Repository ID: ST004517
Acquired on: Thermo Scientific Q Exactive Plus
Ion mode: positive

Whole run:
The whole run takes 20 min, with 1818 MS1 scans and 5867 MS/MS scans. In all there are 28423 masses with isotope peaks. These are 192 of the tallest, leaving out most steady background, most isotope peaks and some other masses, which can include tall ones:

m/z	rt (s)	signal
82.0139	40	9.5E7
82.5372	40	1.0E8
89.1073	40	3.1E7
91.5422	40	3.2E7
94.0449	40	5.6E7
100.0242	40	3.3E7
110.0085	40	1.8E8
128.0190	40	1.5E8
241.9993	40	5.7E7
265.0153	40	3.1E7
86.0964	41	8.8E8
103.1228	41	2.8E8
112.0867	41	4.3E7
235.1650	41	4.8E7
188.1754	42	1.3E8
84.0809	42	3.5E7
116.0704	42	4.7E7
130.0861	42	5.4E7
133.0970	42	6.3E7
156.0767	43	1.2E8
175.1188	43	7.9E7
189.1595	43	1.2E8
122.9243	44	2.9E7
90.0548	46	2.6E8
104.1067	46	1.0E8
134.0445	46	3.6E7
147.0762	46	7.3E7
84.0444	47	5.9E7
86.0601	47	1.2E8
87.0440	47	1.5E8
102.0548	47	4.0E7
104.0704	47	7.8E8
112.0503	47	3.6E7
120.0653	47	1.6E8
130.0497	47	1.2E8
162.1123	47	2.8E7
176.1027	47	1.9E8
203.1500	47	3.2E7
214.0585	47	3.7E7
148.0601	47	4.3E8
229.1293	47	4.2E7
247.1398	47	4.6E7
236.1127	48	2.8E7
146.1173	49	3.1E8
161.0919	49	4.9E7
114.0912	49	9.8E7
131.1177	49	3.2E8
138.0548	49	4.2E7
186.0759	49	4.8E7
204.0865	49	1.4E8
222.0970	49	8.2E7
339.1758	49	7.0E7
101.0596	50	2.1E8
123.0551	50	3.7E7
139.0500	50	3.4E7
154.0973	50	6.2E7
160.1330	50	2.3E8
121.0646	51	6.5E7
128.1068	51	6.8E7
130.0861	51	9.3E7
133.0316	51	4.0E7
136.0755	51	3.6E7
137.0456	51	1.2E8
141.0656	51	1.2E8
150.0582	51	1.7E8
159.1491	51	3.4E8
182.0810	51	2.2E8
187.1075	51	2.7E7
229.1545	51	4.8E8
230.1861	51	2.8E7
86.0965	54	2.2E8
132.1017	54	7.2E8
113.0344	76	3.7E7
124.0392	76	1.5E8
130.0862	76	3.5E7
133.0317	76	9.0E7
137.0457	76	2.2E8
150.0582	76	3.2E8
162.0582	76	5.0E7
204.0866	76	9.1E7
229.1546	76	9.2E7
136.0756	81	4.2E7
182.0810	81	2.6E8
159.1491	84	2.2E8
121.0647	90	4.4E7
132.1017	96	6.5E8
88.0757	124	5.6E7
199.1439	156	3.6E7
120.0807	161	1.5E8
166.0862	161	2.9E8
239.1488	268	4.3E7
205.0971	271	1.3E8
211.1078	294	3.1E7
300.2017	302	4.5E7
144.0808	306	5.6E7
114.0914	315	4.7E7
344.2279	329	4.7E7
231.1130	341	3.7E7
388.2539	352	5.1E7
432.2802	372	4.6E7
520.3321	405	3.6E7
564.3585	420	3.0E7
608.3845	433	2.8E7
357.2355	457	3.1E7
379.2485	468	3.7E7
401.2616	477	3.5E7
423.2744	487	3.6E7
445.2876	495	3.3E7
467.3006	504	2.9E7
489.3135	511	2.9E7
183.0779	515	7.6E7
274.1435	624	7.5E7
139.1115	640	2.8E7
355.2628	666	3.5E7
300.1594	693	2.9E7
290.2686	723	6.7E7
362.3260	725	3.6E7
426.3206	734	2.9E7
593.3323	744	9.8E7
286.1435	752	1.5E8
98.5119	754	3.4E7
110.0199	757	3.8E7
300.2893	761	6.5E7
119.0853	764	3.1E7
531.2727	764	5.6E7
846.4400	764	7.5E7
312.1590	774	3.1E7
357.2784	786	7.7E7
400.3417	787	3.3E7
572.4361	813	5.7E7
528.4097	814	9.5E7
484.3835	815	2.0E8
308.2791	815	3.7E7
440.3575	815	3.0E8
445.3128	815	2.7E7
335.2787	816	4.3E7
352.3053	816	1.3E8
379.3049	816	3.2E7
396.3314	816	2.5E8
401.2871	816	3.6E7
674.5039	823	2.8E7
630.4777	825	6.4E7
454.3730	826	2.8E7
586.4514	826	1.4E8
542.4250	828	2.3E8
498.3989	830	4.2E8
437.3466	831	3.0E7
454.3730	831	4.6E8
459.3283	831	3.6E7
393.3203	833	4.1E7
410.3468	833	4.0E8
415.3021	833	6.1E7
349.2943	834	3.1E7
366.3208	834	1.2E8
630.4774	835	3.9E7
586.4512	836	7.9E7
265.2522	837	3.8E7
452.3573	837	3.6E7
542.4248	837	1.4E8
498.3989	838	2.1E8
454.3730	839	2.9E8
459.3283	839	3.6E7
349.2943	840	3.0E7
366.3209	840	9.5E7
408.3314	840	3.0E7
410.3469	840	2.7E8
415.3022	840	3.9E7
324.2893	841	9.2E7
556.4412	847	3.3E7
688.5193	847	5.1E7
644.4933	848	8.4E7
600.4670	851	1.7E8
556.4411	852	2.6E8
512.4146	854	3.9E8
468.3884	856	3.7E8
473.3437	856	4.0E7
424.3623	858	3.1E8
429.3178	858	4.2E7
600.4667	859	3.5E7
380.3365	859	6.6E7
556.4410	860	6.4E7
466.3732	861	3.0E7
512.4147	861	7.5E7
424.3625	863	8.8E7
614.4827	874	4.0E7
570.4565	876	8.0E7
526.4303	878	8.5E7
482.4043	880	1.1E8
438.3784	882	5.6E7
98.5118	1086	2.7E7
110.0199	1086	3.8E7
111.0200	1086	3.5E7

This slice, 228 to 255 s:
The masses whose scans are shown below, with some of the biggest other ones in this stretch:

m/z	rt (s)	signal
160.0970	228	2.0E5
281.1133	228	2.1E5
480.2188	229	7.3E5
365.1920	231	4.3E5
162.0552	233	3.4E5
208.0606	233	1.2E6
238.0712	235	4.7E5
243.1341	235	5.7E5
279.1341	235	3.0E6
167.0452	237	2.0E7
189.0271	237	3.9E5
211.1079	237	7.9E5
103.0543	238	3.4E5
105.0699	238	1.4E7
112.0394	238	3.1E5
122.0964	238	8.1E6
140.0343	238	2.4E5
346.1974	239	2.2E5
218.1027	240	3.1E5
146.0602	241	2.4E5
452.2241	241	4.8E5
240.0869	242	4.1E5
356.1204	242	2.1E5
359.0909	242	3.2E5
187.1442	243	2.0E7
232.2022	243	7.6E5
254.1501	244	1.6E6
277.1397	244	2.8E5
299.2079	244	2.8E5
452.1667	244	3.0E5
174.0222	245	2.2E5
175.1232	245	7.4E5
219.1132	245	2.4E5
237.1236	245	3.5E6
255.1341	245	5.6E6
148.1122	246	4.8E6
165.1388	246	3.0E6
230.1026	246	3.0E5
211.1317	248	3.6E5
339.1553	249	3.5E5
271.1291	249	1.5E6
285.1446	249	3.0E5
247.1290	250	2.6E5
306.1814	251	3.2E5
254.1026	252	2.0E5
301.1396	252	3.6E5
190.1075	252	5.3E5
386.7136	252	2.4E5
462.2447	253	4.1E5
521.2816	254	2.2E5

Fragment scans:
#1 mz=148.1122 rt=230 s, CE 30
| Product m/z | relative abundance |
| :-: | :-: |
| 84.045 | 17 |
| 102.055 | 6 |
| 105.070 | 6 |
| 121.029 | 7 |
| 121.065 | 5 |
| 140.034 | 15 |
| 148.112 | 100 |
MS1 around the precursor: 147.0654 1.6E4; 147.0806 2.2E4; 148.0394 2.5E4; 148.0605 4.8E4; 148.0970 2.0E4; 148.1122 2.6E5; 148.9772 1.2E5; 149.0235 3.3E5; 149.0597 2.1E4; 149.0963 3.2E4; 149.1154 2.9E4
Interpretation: Best ion formula, uncertain: C10H14N+. A better scan would help confirm this.

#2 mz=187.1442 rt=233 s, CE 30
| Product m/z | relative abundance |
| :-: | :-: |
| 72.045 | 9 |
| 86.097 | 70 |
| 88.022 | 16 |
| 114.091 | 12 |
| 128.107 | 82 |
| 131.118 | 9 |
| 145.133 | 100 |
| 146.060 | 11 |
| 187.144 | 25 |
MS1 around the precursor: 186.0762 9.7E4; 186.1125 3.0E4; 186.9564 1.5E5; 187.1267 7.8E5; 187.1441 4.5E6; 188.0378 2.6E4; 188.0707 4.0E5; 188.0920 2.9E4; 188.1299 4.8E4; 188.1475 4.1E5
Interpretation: Putatively N-(5-acetamidopentyl)acetamide (C9H18N2O2, [M+H]+): CC(=O)NCCCCCNC(C)=O. Belongs to Carboxylic acids and derivatives.
Peak formulas, by exact mass: 72.045: C3H6NO+; 86.097: C5H12N+; 114.091: C6H12NO+ from *CCCCNC(C)=O; 128.107: C7H14NO+ from *CCCCCNC(C)=O; 131.118: C6H15N2O+ loss of C3H4O; 145.133: C7H17N2O+ loss of C2H2O; 187.144: C9H19N2O2+ (precursor)

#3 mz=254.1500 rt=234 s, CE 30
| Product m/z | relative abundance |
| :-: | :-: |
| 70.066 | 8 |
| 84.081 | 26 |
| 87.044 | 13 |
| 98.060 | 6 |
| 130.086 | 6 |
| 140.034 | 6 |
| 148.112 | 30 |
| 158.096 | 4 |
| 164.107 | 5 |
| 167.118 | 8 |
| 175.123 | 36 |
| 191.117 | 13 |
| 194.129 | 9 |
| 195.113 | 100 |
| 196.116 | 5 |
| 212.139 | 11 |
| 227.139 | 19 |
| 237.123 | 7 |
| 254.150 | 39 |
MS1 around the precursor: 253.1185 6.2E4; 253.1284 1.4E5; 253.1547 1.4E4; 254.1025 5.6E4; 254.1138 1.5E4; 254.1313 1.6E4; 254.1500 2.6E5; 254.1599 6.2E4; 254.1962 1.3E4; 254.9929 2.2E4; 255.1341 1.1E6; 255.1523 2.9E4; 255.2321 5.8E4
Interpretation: Best ion formula, uncertain: C12H20N3O3+. (p = 0.72).
Peak formulas, by exact mass: 70.066: C4H8N+; 84.081: C5H10N+; 87.044: C4H7O2+; 98.060: C5H8NO+; 130.086: C6H12NO2+; 140.034: C6H6NO3+; 148.112: C10H14N+; 158.096: C11H12N+; 164.107: C10H14NO+ loss of C2H6N2O2; 167.118: C9H15N2O+ loss of C3H5NO2; 175.123: C11H15N2+ loss of CH5NO3; 191.117: C11H15N2O+ loss of CH5NO2; 194.129: C10H16N3O+ loss of C2H4O2; 195.113: C10H15N2O2+ loss of C2H5NO; 212.139: C10H18N3O2+ loss of C2H2O; 227.139: C11H19N2O3+ loss of HCN; 237.123: C12H17N2O3+ loss of NH3; 254.150: C12H20N3O3+ (precursor)

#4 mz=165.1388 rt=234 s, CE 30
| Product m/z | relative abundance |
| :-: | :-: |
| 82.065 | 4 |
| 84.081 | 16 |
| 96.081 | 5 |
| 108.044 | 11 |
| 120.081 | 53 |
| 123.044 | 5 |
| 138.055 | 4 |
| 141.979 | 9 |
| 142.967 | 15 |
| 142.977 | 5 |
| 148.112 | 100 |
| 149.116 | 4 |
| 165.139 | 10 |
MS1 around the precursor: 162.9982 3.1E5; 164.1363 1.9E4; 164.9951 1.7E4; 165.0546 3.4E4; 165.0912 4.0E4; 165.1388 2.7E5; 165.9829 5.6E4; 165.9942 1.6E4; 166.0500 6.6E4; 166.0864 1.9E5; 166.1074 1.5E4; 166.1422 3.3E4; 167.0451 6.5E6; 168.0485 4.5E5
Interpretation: Ion formula C10H17N2+; adduct and structure open. A better scan would help confirm this. (p = 0.97).
Ranked candidates for C10H16N2 [M+H]+: 2-(1-methylpyrrol-2-yl)piperidine, Cn1cccc1C1CCCCN1, p=0.13; not listed, p=0.87
Peak formulas, by exact mass: 82.065: C5H8N+ loss of C5H9N; 84.081: C5H10N+ loss of C5H7N; 96.081: C6H10N+ loss of C4H7N; 120.081: C8H10N+ loss of C2H7N; 148.112: C10H14N+ loss of NH3; 165.139: C10H17N2+ (precursor)

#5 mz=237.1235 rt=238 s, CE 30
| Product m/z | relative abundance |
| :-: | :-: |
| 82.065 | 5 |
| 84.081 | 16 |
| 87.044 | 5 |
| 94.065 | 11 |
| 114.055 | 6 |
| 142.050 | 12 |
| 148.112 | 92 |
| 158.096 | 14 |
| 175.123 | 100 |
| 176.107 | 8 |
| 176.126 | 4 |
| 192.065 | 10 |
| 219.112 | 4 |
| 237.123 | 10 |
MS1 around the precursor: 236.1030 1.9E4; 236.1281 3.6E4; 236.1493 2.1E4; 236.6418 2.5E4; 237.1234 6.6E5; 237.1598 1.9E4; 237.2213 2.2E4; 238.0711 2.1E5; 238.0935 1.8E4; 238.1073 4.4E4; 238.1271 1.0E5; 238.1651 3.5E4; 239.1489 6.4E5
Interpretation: Appears at about the same time as scan 3, and the two masses fit one molecule, C12H16N2O3, as [M+NH4]+ there and [M+H]+ here. That would make the ion C12H17N2O3+.
Ranked candidates for C12H18N2O4 [M+H-H2O]+: pyrraline, NC(CCCCn1c(C=O)ccc1CO)C(=O)O, p=0.25; not listed, p=0.75
Peak formulas, by exact mass: 82.065: C5H8N+; 84.081: C5H10N+; 87.044: C4H7O2+; 94.065: C6H8N+; 114.055: C5H8NO2+; 142.050: C6H8NO3+ loss of C6H9N; 148.112: C10H14N+ loss of C2H3NO3; 158.096: C11H12N+ loss of CH5NO3; 175.123: C11H15N2+ loss of CH2O3; 176.107: C11H14NO+ loss of CH3NO2; 192.065: C10H10NO3+ loss of C2H7N; 219.112: C12H15N2O2+ loss of H2O; 237.123: C12H17N2O3+ (precursor)

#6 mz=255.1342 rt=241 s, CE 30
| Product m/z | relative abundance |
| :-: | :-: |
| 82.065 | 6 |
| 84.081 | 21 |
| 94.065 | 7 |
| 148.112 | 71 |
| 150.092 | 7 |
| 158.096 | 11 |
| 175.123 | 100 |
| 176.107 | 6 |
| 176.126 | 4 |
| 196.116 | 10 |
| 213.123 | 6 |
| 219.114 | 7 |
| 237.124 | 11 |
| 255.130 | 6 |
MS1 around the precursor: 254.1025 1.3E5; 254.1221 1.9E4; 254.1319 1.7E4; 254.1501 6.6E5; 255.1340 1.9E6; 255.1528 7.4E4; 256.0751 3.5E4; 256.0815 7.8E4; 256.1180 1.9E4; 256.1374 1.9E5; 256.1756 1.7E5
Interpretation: [M+H]+ of C12H18N2O4; best candidate, uncertain: pyrraline, NC(CCCCn1c(C=O)ccc1CO)C(=O)O. (p = 0.69). Likely class: Carboxylic acids and derivatives.
Ranked candidates for C12H18N2O4 [M+H]+: pyrraline, NC(CCCCn1c(C=O)ccc1CO)C(=O)O, p=0.69; NC(CCCCc1cc(CO)[nH]c1C=O)C(=O)O, p=0.04; not listed, p=0.27
Peak formulas, by exact mass: 82.065: C5H8N+; 84.081: C5H10N+; 94.065: C6H8N+; 148.112: C10H14N+; 150.092: C9H12NO+; 158.096: C11H12N+; 175.123: C11H15N2+ loss of CH4O4; 176.107: C11H14NO+ loss of CH5NO3; 213.123: C10H17N2O3+ loss of C2H2O; 219.114: C12H15N2O2+ loss of 2 H2O; 237.124: C12H17N2O3+ loss of H2O

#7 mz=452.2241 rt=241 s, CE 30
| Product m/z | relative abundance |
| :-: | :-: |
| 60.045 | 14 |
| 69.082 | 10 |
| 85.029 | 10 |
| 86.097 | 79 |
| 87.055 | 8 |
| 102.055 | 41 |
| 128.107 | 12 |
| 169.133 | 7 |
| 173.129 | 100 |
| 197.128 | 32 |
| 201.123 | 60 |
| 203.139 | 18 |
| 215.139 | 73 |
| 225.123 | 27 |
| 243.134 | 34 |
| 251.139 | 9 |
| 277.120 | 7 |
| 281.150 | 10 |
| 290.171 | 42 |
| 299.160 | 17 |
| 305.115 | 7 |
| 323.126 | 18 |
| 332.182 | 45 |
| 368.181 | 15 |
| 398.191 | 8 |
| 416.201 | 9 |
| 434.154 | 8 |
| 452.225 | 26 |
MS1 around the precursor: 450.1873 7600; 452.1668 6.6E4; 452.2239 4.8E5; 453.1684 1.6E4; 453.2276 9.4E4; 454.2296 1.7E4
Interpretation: C18H34N3O10+; most likely C18H33N3O10 as [M+H]+. No structure assigned. (p = 0.95).
Peak formulas, by exact mass: 60.045: C2H6NO+; 85.029: C4H5O2+; 86.097: C5H12N+; 87.055: C3H7N2O+; 102.055: C4H8NO2+; 128.107: C7H14NO+; 169.133: C9H17N2O+; 173.129: C8H17N2O2+; 197.128: C10H17N2O2+; 201.123: C9H17N2O3+; 203.139: C9H19N2O3+; 215.139: C10H19N2O3+; 225.123: C11H17N2O3+; 243.134: C11H19N2O4+; 290.171: C12H24N3O5+; 299.160: C14H23N2O5+; 305.115: C15H17N2O5+; 332.182: C14H26N3O6+; 368.181: C17H26N3O6+; 398.191: C18H28N3O7+ loss of 3 H2O; 416.201: C18H30N3O8+ loss of 2 H2O; 452.225: C18H34N3O10+ (precursor)

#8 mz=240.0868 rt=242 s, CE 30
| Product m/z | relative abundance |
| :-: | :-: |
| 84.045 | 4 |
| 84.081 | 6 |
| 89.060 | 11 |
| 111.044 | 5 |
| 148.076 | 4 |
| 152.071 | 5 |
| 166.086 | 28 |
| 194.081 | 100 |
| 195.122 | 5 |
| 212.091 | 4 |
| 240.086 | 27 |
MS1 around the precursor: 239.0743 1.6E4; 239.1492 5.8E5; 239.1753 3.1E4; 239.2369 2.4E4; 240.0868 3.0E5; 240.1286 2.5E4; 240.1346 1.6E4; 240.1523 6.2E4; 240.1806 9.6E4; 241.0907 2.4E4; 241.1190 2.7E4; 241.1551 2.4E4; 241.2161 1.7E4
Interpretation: C11H14NO5+; most likely C11H13NO5 as [M+H]+. No structure assigned. (p = 0.76). Likely class: Carboxylic acids and derivatives.
Peak formulas, by exact mass: 84.045: C4H6NO+; 84.081: C5H10N+; 89.060: C4H9O2+; 111.044: C6H7O2+; 148.076: C9H10NO+ loss of C2H4O4; 152.071: C8H10NO2+ loss of C3H4O3; 166.086: C9H12NO2+ loss of C2H2O3; 194.081: C10H12NO3+ loss of CH2O2; 212.091: C10H14NO4+ loss of CO; 240.086: C11H14NO5+ (precursor)

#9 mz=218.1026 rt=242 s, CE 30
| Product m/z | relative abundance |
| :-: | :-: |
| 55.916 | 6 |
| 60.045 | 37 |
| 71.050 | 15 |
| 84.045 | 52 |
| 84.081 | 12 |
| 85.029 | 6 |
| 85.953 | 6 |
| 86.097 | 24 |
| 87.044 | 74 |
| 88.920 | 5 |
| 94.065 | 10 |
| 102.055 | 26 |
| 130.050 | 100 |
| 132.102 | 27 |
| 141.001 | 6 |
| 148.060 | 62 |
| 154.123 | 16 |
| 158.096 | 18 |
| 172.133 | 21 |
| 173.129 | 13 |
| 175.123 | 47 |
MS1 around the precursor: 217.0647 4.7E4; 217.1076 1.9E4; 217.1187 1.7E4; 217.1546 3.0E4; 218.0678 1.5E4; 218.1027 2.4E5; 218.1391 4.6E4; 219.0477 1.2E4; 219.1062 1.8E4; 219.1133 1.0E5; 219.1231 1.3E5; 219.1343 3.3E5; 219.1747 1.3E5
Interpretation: Best ion formula, uncertain: C9H16NO5+. This spectrum alone may not be enough to confirm it. (p = 0.74).
Ranked candidates for C9H15NO5 [M+H]+: 2-(butanoylamino)pentanedioic acid, CCCC(=O)NC(CCC(=O)O)C(=O)O, p=0.10; 2-(2-methylpropanoylamino)pentanedioic acid, CC(C)C(=O)NC(CCC(=O)O)C(=O)O (in silico), p=0.03; not listed, p=0.87
Peak formulas, by exact mass: 60.045: C2H6NO+; 71.050: C4H7O+; 84.045: C4H6NO+; 84.081: C5H10N+; 85.029: C4H5O2+; 86.097: C5H12N+; 87.044: C4H7O2+; 94.065: C6H8N+; 102.055: C4H8NO2+; 130.050: C5H8NO3+ loss of C4H8O2; 132.102: C6H14NO2+ loss of C3H2O3; 148.060: C5H10NO4+ loss of C4H6O

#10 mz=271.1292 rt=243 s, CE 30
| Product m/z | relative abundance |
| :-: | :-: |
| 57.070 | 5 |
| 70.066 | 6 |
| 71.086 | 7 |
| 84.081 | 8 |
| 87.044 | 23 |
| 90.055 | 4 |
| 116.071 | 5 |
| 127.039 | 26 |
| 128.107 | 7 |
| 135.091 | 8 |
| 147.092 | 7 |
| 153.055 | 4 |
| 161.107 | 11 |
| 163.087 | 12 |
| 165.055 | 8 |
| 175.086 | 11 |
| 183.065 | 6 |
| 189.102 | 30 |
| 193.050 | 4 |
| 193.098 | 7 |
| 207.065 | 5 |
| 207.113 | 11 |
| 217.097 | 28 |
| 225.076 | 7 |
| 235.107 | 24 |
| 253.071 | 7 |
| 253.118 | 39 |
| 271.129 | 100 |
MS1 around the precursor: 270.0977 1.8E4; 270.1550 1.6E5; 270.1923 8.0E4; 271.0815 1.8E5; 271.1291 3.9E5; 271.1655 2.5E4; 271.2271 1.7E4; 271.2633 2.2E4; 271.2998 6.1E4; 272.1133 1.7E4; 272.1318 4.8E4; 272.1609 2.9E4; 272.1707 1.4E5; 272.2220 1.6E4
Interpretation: Best ion formula, uncertain: C12H19N2O5+. (p = 0.79).
Peak formulas, by exact mass: 57.070: C4H9+; 70.066: C4H8N+; 71.086: C5H11+; 84.081: C5H10N+; 87.044: C4H7O2+; 90.055: C3H8NO2+; 116.071: C5H10NO2+; 127.039: C6H7O3+; 128.107: C7H14NO+; 135.091: C8H11N2+; 147.092: C9H11N2+; 153.055: C8H9O3+; 161.107: C10H13N2+; 163.087: C9H11N2O+; 165.055: C9H9O3+; 175.086: C10H11N2O+; 183.065: C9H11O4+ loss of C3H8N2O; 189.102: C11H13N2O+; 193.050: C10H9O4+; 193.098: C10H13N2O2+ loss of C2H6O3; 207.065: C11H11O4+; 207.113: C11H15N2O2+ loss of CH2O2 + H2O; 217.097: C12H13N2O2+ loss of 3 H2O; 225.076: C11H13O5+ loss of CH6N2; 235.107: C12H15N2O3+ loss of 2 H2O; 253.118: C12H17N2O4+ loss of H2O; 271.129: C12H19N2O5+ (precursor)

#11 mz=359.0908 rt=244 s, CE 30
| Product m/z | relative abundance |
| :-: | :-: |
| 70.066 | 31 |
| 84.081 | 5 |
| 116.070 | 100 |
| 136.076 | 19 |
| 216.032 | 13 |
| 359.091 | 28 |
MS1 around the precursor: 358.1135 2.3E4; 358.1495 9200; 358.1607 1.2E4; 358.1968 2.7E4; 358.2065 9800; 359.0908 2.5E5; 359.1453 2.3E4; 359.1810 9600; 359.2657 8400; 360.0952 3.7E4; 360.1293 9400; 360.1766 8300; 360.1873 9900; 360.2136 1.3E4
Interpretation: C14H19N2O7S+; most likely C14H18N2O7S as [M+H]+. No structure assigned. (p = 1.00).
Ranked candidates for C14H18N2O7S [M+H]+: NC(Cc1ccc(OS(=O)(=O)O)cc1)C(=O)N1CCCC1C(=O)O (in silico), p=0.21; not listed, p=0.79
Peak formulas, by exact mass: 70.066: C4H8N+; 84.081: C5H10N+; 116.070: C5H10NO2+; 136.076: C8H10NO+; 216.032: C8H10NO4S+; 359.091: C14H19N2O7S+ (precursor)

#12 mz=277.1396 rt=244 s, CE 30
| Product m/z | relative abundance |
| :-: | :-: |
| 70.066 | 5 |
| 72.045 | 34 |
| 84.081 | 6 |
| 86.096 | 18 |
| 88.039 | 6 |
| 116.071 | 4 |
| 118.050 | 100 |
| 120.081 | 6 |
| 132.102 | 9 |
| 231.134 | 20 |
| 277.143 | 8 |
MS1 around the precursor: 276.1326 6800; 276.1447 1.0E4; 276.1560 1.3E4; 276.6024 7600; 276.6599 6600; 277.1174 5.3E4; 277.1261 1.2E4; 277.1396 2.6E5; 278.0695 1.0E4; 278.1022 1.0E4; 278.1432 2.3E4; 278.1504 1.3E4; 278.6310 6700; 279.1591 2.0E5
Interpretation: C11H21N2O6+; most likely C11H20N2O6 as [M+H]+. No structure assigned. (p = 1.00). Likely class: Carboxylic acids and derivatives.
Peak formulas, by exact mass: 70.066: C4H8N+; 72.045: C3H6NO+; 84.081: C5H10N+; 86.096: C5H12N+; 88.039: C3H6NO2+; 116.071: C5H10NO2+; 118.050: C4H8NO3+; 120.081: C8H10N+; 132.102: C6H14NO2+; 231.134: C10H19N2O4+ loss of CH2O2; 277.143: C11H21N2O6+ (precursor)

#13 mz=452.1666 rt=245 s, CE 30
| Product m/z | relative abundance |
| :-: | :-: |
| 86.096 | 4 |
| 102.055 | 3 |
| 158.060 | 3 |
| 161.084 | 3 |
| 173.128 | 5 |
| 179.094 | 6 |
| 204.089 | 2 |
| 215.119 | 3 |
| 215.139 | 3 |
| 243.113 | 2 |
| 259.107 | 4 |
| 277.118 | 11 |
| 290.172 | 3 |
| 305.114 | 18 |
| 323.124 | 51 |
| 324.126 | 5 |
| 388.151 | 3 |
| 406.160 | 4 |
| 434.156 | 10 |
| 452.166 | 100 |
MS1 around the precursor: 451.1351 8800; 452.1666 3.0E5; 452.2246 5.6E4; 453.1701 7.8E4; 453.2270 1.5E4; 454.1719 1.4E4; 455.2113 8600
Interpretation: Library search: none. Ranked ion formulas (unconfirmed): C20H26N3O9+, score 0.90. If right, neutral C20H25N3O9, [M+H]+. If C20H26N3O9+: peaks explained: 434.156 C20H24N3O8+, 406.160 C19H24N3O7+, 388.151 C19H22N3O6+, 323.124 C15H19N2O6+, 305.114 C15H17N2O5+, 277.118 C14H17N2O4+, 259.107 C14H15N2O3+, 243.113 C14H15N2O2+, 215.139 C10H19N2O3+, 215.119 C13H15N2O+, 173.128 C8H17N2O2+, 158.060 C10H8NO+, 102.055 C4H8NO2+, 86.096 C5H12N+. Neutral losses: H2O to 434.156, C5H7NO3 to 323.124.

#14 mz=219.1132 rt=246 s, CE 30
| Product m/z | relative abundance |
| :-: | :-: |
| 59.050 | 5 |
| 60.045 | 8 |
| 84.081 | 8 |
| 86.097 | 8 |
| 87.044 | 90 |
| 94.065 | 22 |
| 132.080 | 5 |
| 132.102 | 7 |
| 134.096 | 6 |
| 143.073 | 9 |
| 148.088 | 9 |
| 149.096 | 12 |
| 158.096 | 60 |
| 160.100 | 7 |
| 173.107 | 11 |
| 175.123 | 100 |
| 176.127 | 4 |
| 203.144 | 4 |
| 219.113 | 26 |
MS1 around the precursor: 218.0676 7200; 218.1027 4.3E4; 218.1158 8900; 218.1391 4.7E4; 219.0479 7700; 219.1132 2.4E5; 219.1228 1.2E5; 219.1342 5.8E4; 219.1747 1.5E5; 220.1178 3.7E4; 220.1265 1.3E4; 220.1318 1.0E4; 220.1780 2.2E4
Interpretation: Elutes with scan 6, and together they fit one molecule, C12H18N2O4, as [M+H]+ there and [M+H-2H2O]+ here. So this ion is probably C12H15N2O2+.
Peak formulas, by exact mass: 59.050: C3H7O+; 60.045: C2H6NO+; 84.081: C5H10N+; 87.044: C4H7O2+; 94.065: C6H8N+; 132.080: C9H10N+ loss of C3H5NO2; 134.096: C9H12N+ loss of C3H3NO2; 149.096: C10H13O+ loss of C2H2N2O; 158.096: C11H12N+ loss of CH3NO2; 173.107: C11H13N2+ loss of CH2O2; 175.123: C11H15N2+ loss of CO2; 219.113: C12H15N2O2+ (precursor)

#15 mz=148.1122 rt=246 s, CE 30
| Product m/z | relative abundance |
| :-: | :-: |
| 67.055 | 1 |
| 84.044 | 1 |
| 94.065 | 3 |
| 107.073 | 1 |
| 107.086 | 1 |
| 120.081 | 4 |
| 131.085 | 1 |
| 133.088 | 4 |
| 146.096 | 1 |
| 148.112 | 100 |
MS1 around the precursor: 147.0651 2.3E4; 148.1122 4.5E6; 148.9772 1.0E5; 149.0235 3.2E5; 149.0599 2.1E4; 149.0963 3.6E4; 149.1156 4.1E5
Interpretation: Elutes with scan 6, whose fragments include this mass, so it may be a piece formed before the scan. Going by this scan only: Ion formula C10H14N+; adduct and structure open. (p = 1.00).
Peak formulas, by exact mass: 67.055: C5H7+ loss of C5H7N; 94.065: C6H8N+ loss of C4H6; 107.073: C7H9N+•; 107.086: C8H11+ loss of C2H3N; 120.081: C8H10N+ loss of C2H4; 131.085: C10H11+ loss of NH3; 148.112: C10H14N+ (precursor)

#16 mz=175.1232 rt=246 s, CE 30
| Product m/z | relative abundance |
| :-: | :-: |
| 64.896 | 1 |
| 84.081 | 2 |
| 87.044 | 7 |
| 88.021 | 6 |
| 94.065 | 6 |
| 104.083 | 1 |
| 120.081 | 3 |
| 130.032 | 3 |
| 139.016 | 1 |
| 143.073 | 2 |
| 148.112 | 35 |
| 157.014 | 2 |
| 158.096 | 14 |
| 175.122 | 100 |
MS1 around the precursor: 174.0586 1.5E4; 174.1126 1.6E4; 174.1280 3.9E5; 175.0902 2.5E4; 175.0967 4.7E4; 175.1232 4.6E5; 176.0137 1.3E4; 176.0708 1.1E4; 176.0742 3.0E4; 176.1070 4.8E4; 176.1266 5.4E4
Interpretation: Appears at about the same time as scan 6, which has this ion among its fragments, so it may be a piece formed before the scan. From this scan alone: C11H15N2+; most likely C11H14N2 as [M+H]+. No structure assigned. (p = 0.83).
Peak formulas, by exact mass: 84.081: C5H10N+ loss of C6H5N; 94.065: C6H8N+ loss of C5H7N; 120.081: C8H10N+ loss of C3H5N; 148.112: C10H14N+ loss of HCN; 158.096: C11H12N+ loss of NH3; 175.122: C11H15N2+ (precursor)

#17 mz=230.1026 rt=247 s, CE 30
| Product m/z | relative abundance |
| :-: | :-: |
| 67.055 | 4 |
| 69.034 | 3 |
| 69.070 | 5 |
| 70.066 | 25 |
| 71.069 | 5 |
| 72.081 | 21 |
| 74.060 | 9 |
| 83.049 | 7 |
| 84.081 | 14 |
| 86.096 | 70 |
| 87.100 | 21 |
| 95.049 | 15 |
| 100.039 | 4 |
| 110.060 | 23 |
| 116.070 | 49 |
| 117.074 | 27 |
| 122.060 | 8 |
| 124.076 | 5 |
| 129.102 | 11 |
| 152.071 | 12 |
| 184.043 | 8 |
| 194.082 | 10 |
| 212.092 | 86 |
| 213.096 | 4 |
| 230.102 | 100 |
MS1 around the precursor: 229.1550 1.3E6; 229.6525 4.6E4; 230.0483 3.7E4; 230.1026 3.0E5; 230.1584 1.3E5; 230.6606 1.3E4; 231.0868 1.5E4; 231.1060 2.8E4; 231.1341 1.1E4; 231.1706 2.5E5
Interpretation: Best ion formula, uncertain: C10H16NO5+. This ion alone may not settle the call. (p = 0.65).
Peak formulas, by exact mass: 67.055: C5H7+; 69.034: C4H5O+; 69.070: C5H9+; 70.066: C4H8N+; 72.081: C4H10N+; 74.060: C3H8NO+; 83.049: C5H7O+; 84.081: C5H10N+; 86.096: C5H12N+; 95.049: C6H7O+; 100.039: C4H6NO2+; 110.060: C6H8NO+; 116.070: C5H10NO2+; 122.060: C7H8NO+; 124.076: C7H10NO+; 152.071: C8H10NO2+ loss of C2H6O3; 194.082: C10H12NO3+ loss of 2 H2O; 212.092: C10H14NO4+ loss of H2O; 230.102: C10H16NO5+ (precursor)

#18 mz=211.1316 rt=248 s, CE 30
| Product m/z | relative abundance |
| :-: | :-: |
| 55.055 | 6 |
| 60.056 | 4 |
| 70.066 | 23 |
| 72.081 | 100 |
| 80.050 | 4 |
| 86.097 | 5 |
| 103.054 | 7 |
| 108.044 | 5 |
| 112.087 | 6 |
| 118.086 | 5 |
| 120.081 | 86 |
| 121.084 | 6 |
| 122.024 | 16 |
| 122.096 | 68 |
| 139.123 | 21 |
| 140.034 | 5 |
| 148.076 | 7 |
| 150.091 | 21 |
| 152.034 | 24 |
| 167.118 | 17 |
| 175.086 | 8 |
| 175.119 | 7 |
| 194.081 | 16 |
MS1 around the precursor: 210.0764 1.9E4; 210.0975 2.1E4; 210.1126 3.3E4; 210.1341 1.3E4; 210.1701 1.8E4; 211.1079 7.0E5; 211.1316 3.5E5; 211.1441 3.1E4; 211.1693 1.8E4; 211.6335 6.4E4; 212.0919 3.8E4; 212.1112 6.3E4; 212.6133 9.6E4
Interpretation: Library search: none. Formula: undetermined. Low-mass fragments fit 167.118 C9H15N2O+, 150.091 C9H12NO+, 139.123 C8H15N2+, 112.087 C5H10N3+, 72.081 C4H10N+, 55.055 C4H7+. The spectrum may be mixed.

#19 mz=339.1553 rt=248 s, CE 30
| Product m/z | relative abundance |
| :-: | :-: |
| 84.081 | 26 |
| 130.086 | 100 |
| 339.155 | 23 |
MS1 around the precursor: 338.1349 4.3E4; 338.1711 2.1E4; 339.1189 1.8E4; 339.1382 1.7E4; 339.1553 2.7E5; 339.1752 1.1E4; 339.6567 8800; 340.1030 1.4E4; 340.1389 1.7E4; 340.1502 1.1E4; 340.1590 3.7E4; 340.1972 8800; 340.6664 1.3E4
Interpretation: C16H23N2O6+; most likely C16H22N2O6 as [M+H]+. No structure assigned. (p = 0.97). Likely class: Carboxylic acids and derivatives.
Peak formulas, by exact mass: 84.081: C5H10N+; 130.086: C6H12NO2+; 339.155: C16H23N2O6+ (precursor)

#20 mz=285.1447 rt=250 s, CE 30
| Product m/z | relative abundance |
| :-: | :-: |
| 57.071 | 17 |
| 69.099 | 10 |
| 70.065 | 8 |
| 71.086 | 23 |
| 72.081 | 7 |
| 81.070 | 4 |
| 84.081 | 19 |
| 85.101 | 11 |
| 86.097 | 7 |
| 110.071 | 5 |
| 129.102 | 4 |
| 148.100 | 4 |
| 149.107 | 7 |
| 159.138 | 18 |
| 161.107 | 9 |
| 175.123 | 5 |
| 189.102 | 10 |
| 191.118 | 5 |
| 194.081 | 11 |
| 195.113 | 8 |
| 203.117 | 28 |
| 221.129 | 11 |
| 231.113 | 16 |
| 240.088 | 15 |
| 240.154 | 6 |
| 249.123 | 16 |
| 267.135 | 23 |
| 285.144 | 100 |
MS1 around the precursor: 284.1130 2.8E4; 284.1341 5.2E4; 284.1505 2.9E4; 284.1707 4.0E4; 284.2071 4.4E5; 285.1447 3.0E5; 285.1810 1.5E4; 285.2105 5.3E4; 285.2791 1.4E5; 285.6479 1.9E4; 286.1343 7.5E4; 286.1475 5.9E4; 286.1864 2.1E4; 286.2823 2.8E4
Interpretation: Best ion formula, uncertain: C13H21N2O5+. (p = 0.55).
Peak formulas, by exact mass: 57.071: C4H9+; 70.065: C4H8N+; 71.086: C5H11+; 72.081: C4H10N+; 81.070: C6H9+; 84.081: C5H10N+; 85.101: C6H13+; 86.097: C5H12N+; 129.102: C6H13N2O+; 148.100: C9H12N2+•; 149.107: C9H13N2+; 159.138: C9H19O2+; 161.107: C10H13N2+; 175.123: C11H15N2+; 189.102: C11H13N2O+; 191.118: C11H15N2O+ loss of C2H6O4; 194.081: C10H12NO3+ loss of C3H9NO2; 195.113: C10H15N2O2+ loss of C3H6O3; 203.117: C12H15N2O+; 221.129: C12H17N2O2+ loss of CH2O2 + H2O; 231.113: C13H15N2O2+ loss of 3 H2O; 240.088: C11H14NO5+ loss of C2H7N; 249.123: C13H17N2O3+ loss of 2 H2O; 267.135: C13H19N2O4+ loss of H2O; 285.144: C13H21N2O5+ (precursor)

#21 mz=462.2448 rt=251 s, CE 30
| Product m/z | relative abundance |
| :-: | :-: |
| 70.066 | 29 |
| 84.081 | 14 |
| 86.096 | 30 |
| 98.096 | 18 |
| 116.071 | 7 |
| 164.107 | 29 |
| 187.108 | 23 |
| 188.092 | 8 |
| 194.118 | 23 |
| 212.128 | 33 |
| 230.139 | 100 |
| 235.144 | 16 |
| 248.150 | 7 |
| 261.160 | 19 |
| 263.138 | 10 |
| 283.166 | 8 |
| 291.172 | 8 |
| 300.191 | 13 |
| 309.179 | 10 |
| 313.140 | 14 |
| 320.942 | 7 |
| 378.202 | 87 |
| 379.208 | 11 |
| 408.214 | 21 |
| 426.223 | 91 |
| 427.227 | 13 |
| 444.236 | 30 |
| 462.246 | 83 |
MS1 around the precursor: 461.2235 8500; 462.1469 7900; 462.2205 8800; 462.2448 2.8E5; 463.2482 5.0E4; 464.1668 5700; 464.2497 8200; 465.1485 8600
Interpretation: C20H36N3O9+; most likely C20H35N3O9 as [M+H]+. No structure assigned. (p = 0.92). Likely class: Carboxylic acids and derivatives.
Ranked candidates for C20H35N3O9 [M+H]+: CCC(C)C(NCC(=O)C(O)C(O)C(O)CO)C(=O)N1CCCC1C(=O)NC(C)C(=O)O (in silico), p=0.09; CC(C)CC(NCC(=O)C(O)C(O)C(O)CO)C(=O)N1CCCC1C(=O)NC(C)C(=O)O (in silico), p=0.09; not listed, p=0.82
Peak formulas, by exact mass: 70.066: C4H8N+; 84.081: C5H10N+; 86.096: C5H12N+; 98.096: C6H12N+; 116.071: C5H10NO2+; 164.107: C10H14NO+; 187.108: C8H15N2O3+; 188.092: C8H14NO4+; 194.118: C11H16NO2+; 212.128: C11H18NO3+; 230.139: C11H20NO4+; 235.144: C13H19N2O2+; 283.166: C14H23N2O4+; 300.191: C14H26N3O4+; 313.140: C14H21N2O6+; 378.202: C19H28N3O5+; 408.214: C20H30N3O6+ loss of 3 H2O; 426.223: C20H32N3O7+ loss of 2 H2O; 444.236: C20H34N3O8+ loss of H2O; 462.246: C20H36N3O9+ (precursor)

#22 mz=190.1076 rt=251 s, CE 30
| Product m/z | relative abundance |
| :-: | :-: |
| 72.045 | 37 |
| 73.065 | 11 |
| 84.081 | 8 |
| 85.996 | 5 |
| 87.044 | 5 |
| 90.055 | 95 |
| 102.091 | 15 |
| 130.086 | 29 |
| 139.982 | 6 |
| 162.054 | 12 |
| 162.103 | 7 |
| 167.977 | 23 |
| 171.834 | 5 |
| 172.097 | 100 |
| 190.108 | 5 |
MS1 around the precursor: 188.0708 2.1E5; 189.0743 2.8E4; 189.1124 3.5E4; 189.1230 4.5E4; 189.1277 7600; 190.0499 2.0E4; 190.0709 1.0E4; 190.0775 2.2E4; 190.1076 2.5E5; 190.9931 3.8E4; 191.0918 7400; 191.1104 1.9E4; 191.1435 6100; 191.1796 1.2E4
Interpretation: Ion formula C8H16NO4+; adduct and structure open. (p = 1.00).
Peak formulas, by exact mass: 72.045: C3H6NO+; 73.065: C4H9O+; 84.081: C5H10N+; 87.044: C4H7O2+; 90.055: C3H8NO2+; 102.091: C5H12NO+ loss of C3H4O3; 130.086: C6H12NO2+ loss of C2H4O2; 172.097: C8H14NO3+ loss of H2O; 190.108: C8H16NO4+ (precursor)

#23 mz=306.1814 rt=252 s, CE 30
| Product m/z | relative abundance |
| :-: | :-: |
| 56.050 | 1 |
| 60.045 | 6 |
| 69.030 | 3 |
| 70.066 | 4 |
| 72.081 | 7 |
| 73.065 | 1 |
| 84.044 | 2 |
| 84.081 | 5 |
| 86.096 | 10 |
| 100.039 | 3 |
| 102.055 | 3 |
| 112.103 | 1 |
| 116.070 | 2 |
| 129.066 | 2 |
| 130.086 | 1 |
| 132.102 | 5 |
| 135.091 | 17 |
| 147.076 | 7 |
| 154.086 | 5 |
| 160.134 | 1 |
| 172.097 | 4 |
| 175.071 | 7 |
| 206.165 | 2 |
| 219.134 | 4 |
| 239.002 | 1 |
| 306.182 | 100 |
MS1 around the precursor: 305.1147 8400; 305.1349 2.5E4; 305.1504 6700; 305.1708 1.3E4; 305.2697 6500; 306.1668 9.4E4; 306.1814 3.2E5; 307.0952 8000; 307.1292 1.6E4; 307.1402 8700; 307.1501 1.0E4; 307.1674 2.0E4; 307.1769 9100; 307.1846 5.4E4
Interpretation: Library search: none. Ranked ion formulas (unconfirmed): C16H24N3O3+, score 0.54. If right, neutral C16H23N3O3, [M+H]+. If C16H24N3O3+: peaks explained: 206.165 C12H20N3+, 172.097 C8H14NO3+, 160.134 C8H18NO2+, 154.086 C8H12NO2+, 147.076 C5H11N2O3+, 135.091 C8H11N2+, 132.102 C6H14NO2+, 130.086 C6H12NO2+, 129.066 C5H9N2O2+, 116.070 C5H10NO2+, 102.055 C4H8NO2+, 100.039 C4H6NO2+, 86.096 C5H12N+, 84.081 C5H10N+, 84.044 C4H6NO+, 73.065 C4H9O+, 72.081 C4H10N+, 70.066 C4H8N+, 60.045 C2H6NO+, 56.050 C3H6N+.

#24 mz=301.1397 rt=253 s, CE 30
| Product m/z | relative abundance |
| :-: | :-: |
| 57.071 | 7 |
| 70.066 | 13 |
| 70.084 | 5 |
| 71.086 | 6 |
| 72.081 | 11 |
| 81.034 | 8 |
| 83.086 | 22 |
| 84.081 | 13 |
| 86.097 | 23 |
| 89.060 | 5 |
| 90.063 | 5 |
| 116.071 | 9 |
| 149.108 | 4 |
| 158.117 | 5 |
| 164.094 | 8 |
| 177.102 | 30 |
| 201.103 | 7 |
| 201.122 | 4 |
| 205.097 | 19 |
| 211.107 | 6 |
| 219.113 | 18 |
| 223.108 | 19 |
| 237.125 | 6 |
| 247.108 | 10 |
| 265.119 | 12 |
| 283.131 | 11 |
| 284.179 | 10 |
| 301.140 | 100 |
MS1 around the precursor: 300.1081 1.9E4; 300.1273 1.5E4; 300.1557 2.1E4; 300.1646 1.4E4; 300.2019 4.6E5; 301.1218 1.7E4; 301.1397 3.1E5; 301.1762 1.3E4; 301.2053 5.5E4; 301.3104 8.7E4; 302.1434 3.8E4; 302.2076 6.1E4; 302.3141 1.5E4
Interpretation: Best ion formula, uncertain: C13H21N2O6+. This spectrum alone may not be enough to confirm it. (p = 0.66).
Peak formulas, by exact mass: 57.071: C4H9+; 70.066: C4H8N+; 71.086: C5H11+; 72.081: C4H10N+; 81.034: C5H5O+; 83.086: C6H11+; 84.081: C5H10N+; 86.097: C5H12N+; 89.060: C4H9O2+; 116.071: C5H10NO2+; 149.108: C9H13N2+; 158.117: C8H16NO2+; 164.094: C9H12N2O+•; 177.102: C10H13N2O+; 201.103: C12H13N2O+; 205.097: C11H13N2O2+; 211.107: C10H15N2O3+ loss of C3H6O3; 219.113: C12H15N2O2+; 223.108: C11H15N2O3+ loss of C2H6O3; 247.108: C13H15N2O3+ loss of 3 H2O; 265.119: C13H17N2O4+ loss of 2 H2O; 301.140: C13H21N2O6+ (precursor)

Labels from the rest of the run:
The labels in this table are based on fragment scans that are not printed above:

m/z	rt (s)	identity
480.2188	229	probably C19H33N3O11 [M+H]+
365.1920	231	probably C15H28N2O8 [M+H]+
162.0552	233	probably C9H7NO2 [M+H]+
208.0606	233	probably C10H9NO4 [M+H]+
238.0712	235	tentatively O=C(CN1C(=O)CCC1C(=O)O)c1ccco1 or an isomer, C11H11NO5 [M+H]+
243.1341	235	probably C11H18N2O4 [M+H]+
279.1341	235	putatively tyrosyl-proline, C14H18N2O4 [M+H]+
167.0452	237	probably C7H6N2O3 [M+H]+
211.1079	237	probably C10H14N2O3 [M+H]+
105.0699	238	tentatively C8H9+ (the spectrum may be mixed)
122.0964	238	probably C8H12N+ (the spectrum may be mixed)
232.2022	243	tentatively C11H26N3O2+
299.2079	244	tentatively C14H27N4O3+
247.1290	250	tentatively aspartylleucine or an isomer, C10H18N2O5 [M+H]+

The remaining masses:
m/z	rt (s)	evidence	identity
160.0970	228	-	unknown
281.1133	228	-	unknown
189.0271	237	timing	probably [M+Na]+ of the molecule that gives 167.0452 (C7H6N2O3)
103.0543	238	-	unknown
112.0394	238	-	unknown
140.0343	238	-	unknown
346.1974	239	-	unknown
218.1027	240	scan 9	tentatively C9H16NO5+
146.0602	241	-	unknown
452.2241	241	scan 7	probably C18H33N3O10 [M+H]+
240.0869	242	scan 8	probably C11H13NO5 [M+H]+
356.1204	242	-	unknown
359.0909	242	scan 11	probably C14H18N2O7S [M+H]+
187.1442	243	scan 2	putatively N-(5-acetamidopentyl)acetamide, C9H18N2O2 [M+H]+
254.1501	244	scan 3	tentatively C12H20N3O3+
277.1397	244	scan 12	probably C11H20N2O6 [M+H]+
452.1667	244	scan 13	unknown
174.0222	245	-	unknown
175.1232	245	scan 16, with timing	C11H15N2+, probably an in-source fragment of the molecule that gives 255.1341 (tentatively pyrraline)
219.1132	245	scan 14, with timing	probably [M+H-2H2O]+ of the molecule that gives 255.1341 (tentatively pyrraline)
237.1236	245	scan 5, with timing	probably [M+H-H2O]+ of the molecule that gives 255.1341 (tentatively pyrraline)
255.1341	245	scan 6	tentatively pyrraline, C12H18N2O4 [M+H]+
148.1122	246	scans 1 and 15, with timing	C10H14N+, probably an in-source fragment of the molecule that gives 255.1341 (tentatively pyrraline)
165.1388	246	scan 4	probably C10H17N2+
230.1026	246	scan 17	tentatively C10H16NO5+
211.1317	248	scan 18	unknown
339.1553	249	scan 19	probably C16H22N2O6 [M+H]+
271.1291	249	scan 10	tentatively C12H19N2O5+
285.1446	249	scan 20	tentatively C13H21N2O5+
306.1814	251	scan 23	unknown
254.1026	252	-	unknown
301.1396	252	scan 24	tentatively C13H21N2O6+
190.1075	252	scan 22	C8H16NO4+
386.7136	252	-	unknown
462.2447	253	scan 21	probably C20H35N3O9 [M+H]+
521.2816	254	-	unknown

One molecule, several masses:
- At 237 s, 2 masses probably come from one molecule, C7H6N2O3: 167.0452 [M+H]+ and 189.0271 [M+Na]+.
- At 245 s, 5 masses probably come from one molecule, tentatively pyrraline (C12H18N2O4): 255.1341 [M+H]+, 237.1236 [M+H-H2O]+, 219.1132 [M+H-2H2O]+, 148.1122 fragment and 175.1232 fragment.